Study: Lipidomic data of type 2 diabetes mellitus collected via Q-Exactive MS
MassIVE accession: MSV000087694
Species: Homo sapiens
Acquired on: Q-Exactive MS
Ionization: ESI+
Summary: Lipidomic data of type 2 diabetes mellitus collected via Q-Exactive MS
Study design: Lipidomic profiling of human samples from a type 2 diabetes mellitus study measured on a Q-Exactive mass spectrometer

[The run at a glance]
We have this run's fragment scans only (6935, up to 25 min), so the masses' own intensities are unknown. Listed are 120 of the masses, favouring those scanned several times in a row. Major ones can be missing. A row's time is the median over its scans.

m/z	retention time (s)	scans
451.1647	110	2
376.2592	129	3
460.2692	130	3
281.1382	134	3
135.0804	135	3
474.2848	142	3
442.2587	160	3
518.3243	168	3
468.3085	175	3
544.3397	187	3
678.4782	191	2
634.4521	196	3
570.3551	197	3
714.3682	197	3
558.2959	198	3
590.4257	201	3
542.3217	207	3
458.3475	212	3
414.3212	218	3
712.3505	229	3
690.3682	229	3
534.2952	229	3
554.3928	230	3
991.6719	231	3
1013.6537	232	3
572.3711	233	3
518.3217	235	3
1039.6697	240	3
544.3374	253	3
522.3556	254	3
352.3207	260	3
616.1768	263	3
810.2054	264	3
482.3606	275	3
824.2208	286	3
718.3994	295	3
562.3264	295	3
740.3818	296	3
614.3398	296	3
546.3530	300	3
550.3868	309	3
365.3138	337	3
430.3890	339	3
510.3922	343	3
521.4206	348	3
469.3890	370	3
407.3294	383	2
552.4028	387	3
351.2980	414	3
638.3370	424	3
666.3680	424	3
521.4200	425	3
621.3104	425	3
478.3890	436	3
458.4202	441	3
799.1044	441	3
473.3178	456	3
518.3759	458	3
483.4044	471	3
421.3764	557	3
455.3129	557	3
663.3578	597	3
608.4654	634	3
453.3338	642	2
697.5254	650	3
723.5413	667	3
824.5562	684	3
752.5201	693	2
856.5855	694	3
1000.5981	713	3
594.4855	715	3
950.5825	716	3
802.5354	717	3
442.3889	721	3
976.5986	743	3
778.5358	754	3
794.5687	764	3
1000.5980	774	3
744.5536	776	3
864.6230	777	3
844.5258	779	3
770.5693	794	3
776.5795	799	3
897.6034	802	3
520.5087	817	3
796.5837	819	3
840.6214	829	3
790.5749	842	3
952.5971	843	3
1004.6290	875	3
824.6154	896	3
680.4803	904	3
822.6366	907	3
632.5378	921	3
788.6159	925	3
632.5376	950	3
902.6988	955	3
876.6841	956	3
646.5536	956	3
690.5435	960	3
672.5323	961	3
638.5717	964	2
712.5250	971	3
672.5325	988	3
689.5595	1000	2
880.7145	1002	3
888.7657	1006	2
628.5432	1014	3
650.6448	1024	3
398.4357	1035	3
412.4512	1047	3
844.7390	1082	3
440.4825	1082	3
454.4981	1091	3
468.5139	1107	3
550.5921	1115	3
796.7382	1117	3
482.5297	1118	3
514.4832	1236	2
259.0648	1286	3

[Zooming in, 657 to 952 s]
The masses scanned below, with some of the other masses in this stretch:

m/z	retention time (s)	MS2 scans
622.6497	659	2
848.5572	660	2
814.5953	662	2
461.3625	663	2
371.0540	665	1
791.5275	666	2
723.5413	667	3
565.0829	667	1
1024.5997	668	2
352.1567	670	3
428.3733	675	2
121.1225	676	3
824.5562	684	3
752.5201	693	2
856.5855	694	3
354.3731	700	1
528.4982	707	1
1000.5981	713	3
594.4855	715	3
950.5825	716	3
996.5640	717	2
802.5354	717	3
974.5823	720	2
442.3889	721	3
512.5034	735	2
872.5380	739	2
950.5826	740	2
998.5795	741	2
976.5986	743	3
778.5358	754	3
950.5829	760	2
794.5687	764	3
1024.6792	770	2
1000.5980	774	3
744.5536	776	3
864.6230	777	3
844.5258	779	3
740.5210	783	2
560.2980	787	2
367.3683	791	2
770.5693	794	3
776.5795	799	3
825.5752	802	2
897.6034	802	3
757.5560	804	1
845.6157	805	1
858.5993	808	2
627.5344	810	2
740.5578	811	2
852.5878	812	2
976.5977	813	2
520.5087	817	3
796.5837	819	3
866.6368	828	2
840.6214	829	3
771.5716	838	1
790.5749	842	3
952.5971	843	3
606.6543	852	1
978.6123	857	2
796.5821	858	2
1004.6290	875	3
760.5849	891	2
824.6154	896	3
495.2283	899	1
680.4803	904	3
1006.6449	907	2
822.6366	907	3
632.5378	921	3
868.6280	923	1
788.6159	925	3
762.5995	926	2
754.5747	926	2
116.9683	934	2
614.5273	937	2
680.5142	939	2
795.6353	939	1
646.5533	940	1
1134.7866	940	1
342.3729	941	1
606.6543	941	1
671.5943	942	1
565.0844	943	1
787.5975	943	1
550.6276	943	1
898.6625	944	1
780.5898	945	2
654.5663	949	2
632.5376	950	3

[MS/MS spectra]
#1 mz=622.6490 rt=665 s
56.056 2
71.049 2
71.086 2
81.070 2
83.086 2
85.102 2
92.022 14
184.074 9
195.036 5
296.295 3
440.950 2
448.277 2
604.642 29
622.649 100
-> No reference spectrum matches. Formula: undetermined. By mass alone: 81.070 C6H9+, 71.049 C4H7O+.

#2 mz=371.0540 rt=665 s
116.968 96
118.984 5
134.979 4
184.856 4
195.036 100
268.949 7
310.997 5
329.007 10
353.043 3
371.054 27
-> Likely metal adduct ion.

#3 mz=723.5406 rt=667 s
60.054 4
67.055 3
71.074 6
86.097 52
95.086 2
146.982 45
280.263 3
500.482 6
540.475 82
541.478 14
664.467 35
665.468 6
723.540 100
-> The ion is C39H77N2NaO6P+.

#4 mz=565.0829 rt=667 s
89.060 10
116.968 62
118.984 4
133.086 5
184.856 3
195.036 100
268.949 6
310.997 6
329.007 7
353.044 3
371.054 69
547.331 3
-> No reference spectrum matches. Formula: undetermined. By mass alone: 133.086 C6H13O3+, 89.060 C4H9O2+.

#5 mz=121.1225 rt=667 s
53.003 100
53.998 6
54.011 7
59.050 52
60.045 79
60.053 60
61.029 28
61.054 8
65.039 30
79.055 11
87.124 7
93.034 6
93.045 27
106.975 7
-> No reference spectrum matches. Formula: undetermined.

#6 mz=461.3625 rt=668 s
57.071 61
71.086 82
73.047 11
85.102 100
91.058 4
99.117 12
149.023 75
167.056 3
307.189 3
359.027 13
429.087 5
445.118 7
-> Tentatively CC(C)CCCCCCCCOC(=O)c1ccccc1C(=O)OCCCCCCCC(C)C or a related isomer (C29H48O4, [M+H]+). Class: Benzene and substituted derivatives.
Annotated peaks: m/z 57.071 C4H9+ | m/z 71.086 C5H11+ | m/z 85.102 C6H13+ | m/z 99.117 C7H15+ | m/z 149.023 C8H5O3+
Candidates for C29H48O4 [M+H]+, with the chance of each: CC(C)CCCCCCCCOC(=O)c1ccccc1C(=O)OCCCCCCCC(C)C (0.16) | 1-O-decyl 2-O-undecyl benzene-1,2-dicarboxylate, CCCCCCCCCCCOC(=O)c1ccccc1C(=O)OCCCCCCCCCC (0.08) | CC(C)CCCCCCCCCCOC(=O)c1ccccc1C(=O)OCCCCCC(C)C (0.05) | 1-O-decyl 2-O-(9-methyldecyl) benzene-1,2-dicarboxylate, CCCCCCCCCCOC(=O)c1ccccc1C(=O)OCCCCCCCCC(C)C (0.04) | 2-O-(8-methylnonyl) 1-O-undecyl benzene-1,2-dicarboxylate, CCCCCCCCCCCOC(=O)c1ccccc1C(=O)OCCCCCCCC(C)C (0.03) | something else (0.64)

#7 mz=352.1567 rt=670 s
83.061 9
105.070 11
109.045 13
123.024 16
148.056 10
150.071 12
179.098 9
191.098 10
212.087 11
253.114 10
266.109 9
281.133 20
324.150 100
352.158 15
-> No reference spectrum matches. Formula: undetermined. By mass alone: 105.070 C8H9+, 83.061 C4H7N2+.

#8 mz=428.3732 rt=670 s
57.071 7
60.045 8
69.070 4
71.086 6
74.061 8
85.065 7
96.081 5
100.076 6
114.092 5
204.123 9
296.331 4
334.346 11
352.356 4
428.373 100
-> The ion is C25H50NO4+.
Annotated peaks: m/z 57.071 C4H9+ | m/z 60.045 C2H6NO+ | m/z 69.070 C5H9+ | m/z 71.086 C5H11+ | m/z 74.061 C3H8NO+ | m/z 85.065 C5H9O+ | m/z 96.081 C6H10N+ | m/z 100.076 C5H10NO+ | m/z 114.092 C6H12NO+ | m/z 204.123 C9H18NO4+ | m/z 428.373 precursor

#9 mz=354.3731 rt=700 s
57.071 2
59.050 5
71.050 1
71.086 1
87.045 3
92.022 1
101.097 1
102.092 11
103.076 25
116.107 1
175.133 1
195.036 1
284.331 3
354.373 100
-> Tentative composition C23H48NO+. This spectrum alone may not be enough to confirm it.

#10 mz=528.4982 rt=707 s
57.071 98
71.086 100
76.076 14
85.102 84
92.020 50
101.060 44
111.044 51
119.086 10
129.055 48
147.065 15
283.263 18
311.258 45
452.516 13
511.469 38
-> C32H66NO4+; most likely C32H62O4 as [M+NH4]+. No structure assigned. Class: Fatty Acyls.
Annotated peaks: m/z 57.071 C4H9+ | m/z 71.086 C5H11+ | m/z 85.102 C6H13+ | m/z 101.060 C5H9O2+ | m/z 111.044 C6H7O2+ | m/z 119.086 C9H11+ | m/z 129.055 C6H9O3+
Candidates for C32H62O4 [M+NH4]+, with the chance of each: ditridecyl hexanedioate, CCCCCCCCCCCCCOC(=O)CCCCC(=O)OCCCCCCCCCCCCC (0.06) | bis(11-methyldodecyl) hexanedioate, CC(C)CCCCCCCCCCOC(=O)CCCCC(=O)OCCCCCCCCCCC(C)C (0.05) | something else (0.89)

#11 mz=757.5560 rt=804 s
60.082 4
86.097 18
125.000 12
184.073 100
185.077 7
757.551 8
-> [M+H]+ of PC 34:3, C42H78NO8P. What was isolated is the M+1 isotope of that ion.

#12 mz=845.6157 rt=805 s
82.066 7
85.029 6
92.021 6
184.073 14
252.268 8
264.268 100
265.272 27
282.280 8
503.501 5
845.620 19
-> Tentative composition C46H86NO12+. What was isolated is the M+1 isotope of that ion.

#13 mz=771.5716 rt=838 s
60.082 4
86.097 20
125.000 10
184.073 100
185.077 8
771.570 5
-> Tentative composition C43H81NO8P+. What was isolated is the M+1 isotope of that ion.

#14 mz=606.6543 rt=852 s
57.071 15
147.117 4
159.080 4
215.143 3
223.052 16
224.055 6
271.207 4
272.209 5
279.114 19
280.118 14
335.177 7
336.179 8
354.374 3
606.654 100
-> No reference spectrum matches. Formula: undetermined. By mass alone: 147.117 C11H15+.

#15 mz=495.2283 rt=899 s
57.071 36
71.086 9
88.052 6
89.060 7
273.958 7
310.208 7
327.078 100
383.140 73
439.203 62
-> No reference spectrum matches. Ranked ion formulas (unconfirmed): C31H31N2O4+ 0.22. By mass alone: 89.060 C4H9O2+, 71.086 C5H11+.

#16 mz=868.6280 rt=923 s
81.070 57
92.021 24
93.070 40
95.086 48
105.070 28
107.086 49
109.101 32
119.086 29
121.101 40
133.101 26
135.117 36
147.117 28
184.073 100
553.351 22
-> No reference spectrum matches. Formula: undetermined. By mass alone: 135.117 C10H15+, 133.101 C10H13+, 121.101 C9H13+, 119.086 C9H11+, 109.101 C8H13+, 107.086 C8H11+, 105.070 C8H9+, 95.086 C7H11+, 93.070 C7H9+, 81.070 C6H9+.

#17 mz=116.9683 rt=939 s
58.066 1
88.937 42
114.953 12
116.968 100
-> Likely inorganic or metal-containing ion.

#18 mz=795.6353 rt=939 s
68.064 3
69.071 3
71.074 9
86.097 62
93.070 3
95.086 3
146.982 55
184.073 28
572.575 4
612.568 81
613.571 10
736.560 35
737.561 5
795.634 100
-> The ion is C44H89N2NaO6P+.
Annotated peaks: m/z 69.071 C5H9+ | m/z 86.097 C5H12N+ | m/z 572.575 C37H75NNaO+ | m/z 795.634 precursor

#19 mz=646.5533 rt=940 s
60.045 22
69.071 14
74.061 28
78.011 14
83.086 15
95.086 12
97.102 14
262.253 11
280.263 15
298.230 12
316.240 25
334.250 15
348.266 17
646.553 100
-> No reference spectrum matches. Formula: undetermined. By mass alone: 97.102 C7H13+, 95.086 C7H11+, 83.086 C6H11+, 74.061 C3H8NO+.

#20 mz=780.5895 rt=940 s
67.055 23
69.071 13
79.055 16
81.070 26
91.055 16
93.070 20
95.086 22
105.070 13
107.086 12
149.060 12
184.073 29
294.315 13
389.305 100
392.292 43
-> The ion is C45H83NO7P+. Class: Glycerophospholipids.
Annotated peaks: m/z 67.055 C5H7+ | m/z 69.071 C5H9+ | m/z 79.055 C6H7+ | m/z 81.070 C6H9+ | m/z 91.055 C7H7+ | m/z 93.070 C7H9+ | m/z 95.086 C7H11+ | m/z 105.070 C8H9+ | m/z 107.086 C8H11+ | m/z 149.060 C9H9O2+ | m/z 184.073 C5H15NO4P+

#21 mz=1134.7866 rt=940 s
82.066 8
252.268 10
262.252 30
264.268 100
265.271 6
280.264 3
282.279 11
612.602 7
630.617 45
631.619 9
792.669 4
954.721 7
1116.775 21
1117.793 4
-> The ion is C60H112NO18+.

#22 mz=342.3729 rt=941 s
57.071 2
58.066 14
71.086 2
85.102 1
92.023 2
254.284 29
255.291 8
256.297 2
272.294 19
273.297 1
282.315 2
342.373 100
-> The ion is C22H48NO+.

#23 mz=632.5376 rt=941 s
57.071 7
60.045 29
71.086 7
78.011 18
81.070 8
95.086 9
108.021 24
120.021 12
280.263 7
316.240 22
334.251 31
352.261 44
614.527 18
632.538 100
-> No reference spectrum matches. Formula: undetermined. By mass alone: 95.086 C7H11+, 81.070 C6H9+, 71.086 C5H11+.

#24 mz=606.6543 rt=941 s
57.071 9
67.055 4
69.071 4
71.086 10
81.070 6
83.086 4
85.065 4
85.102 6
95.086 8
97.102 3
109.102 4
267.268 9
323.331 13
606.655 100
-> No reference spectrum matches. Formula: undetermined. By mass alone: 109.102 C8H13+, 97.102 C7H13+, 95.086 C7H11+, 85.102 C6H13+, 85.065 C5H9O+, 83.086 C6H11+, 81.070 C6H9+.

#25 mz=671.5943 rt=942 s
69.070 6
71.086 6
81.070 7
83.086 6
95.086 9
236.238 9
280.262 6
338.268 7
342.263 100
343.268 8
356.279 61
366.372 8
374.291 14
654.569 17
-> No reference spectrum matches. Formula: undetermined. Neutral losses: NH3 to 654.569. By mass alone: 95.086 C7H11+, 83.086 C6H11+, 81.070 C6H9+, 71.086 C5H11+, 69.070 C5H9+.

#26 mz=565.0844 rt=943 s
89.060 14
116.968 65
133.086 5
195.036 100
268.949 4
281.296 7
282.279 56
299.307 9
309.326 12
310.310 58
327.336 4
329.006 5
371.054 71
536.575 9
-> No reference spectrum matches. Formula: undetermined. By mass alone: 133.086 C6H13O3+, 89.060 C4H9O2+.

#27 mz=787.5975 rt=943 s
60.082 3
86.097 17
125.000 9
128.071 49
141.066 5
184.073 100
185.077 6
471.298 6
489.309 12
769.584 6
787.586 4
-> C43H84N2O8P+; most likely C43H80NO8P as [M+NH4]+. No structure assigned.
Annotated peaks: m/z 86.097 C5H12N+ | m/z 125.000 C2H6O4P+ | m/z 128.071 C6H10NO2+ | m/z 141.066 C6H9N2O2+ | m/z 184.073 C5H15NO4P+

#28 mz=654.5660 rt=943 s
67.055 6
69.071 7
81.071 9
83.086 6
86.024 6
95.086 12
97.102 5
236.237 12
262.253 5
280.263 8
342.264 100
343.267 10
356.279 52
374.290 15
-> Tentative composition C39H76NO6+. This scan alone may not settle the call.

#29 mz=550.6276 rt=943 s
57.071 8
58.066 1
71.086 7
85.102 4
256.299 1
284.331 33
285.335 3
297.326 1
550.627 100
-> The ion is C38H80N+.

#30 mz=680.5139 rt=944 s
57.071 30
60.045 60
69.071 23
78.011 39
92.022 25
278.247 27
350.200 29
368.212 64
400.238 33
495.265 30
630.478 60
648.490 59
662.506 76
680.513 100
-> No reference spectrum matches. Formula: undetermined. Neutral losses: H2O to 662.506, CH4O to 648.490. By mass alone: 69.071 C5H9+.

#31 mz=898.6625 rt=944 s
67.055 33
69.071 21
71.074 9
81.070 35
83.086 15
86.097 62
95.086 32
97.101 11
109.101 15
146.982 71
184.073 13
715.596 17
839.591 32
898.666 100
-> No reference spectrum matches. Formula: undetermined. Neutral losses: C3H9N to 839.591. By mass alone: 109.101 C8H13+, 97.101 C7H13+, 95.086 C7H11+, 86.097 C5H12N+, 83.086 C6H11+, 81.070 C6H9+.

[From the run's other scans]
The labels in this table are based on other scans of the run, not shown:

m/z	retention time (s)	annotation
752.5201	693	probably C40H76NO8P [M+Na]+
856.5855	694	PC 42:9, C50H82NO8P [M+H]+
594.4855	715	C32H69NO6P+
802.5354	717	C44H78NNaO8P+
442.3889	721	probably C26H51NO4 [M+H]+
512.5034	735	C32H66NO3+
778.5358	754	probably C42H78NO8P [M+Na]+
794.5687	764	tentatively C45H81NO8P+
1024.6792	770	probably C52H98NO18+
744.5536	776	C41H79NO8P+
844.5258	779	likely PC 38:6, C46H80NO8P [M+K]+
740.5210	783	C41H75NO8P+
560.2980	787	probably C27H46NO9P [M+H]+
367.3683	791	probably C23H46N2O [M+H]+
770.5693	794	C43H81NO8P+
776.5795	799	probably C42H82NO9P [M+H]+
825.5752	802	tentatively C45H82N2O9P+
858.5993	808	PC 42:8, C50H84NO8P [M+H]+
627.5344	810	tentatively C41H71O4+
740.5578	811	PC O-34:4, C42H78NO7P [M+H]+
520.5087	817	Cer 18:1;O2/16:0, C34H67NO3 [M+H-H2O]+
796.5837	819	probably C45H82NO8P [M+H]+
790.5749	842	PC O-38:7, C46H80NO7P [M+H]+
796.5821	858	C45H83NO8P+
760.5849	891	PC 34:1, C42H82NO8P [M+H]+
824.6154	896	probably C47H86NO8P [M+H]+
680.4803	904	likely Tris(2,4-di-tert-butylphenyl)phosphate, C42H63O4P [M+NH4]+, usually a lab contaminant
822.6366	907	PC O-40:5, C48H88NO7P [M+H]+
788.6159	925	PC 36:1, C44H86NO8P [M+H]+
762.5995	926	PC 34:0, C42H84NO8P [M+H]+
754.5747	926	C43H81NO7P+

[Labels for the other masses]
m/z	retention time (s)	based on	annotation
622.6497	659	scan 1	no label
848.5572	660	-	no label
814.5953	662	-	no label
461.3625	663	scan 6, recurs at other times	tentatively CC(C)CCCCCCCCOC(=O)c1ccccc1C(=O)OCCCCCCCC(C)C or an isomer, C29H48O4 [M+H]+, usually a lab contaminant (perhaps background, or a peak's tail)
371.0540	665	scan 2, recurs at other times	probably a metal adduct ion (perhaps background, or a peak's tail)
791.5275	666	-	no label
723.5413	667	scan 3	probably C39H77N2NaO6P+
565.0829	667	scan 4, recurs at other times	no label (perhaps background, or a peak's tail)
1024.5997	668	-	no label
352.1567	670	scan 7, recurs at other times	no label (perhaps background, or a peak's tail)
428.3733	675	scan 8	C25H50NO4+
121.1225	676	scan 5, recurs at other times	no label (perhaps background, or a peak's tail)
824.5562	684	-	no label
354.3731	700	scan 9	tentatively C23H48NO+
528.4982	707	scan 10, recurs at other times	probably C32H62O4 [M+NH4]+ (perhaps background, or a peak's tail)
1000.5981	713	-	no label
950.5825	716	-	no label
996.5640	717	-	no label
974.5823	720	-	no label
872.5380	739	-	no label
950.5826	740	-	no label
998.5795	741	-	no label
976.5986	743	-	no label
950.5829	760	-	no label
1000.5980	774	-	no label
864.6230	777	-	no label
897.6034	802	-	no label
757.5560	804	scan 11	perhaps an isotope peak of C42H79NO8P+
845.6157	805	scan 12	perhaps an isotope peak of C46H86NO12+
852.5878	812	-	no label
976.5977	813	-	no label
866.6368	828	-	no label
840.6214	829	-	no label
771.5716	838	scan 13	perhaps an isotope peak of C43H81NO8P+
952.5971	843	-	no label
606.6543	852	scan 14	no label
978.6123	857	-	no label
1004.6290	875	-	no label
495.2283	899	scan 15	no label
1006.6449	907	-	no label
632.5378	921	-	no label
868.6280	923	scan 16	no label
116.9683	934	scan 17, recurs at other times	probably an inorganic or metal-containing ion (perhaps background, or a peak's tail)
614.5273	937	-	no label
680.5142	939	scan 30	no label
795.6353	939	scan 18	C44H89N2NaO6P+
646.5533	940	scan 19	no label
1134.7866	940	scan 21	probably C60H112NO18+
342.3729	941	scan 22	probably C22H48NO+
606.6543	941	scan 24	no label
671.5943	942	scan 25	no label
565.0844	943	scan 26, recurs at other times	no label (perhaps background, or a peak's tail)
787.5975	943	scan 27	probably C43H80NO8P [M+NH4]+
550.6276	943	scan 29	probably C38H80N+
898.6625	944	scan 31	no label
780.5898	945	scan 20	C45H83NO7P+
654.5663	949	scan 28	tentatively C39H76NO6+
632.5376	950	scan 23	no label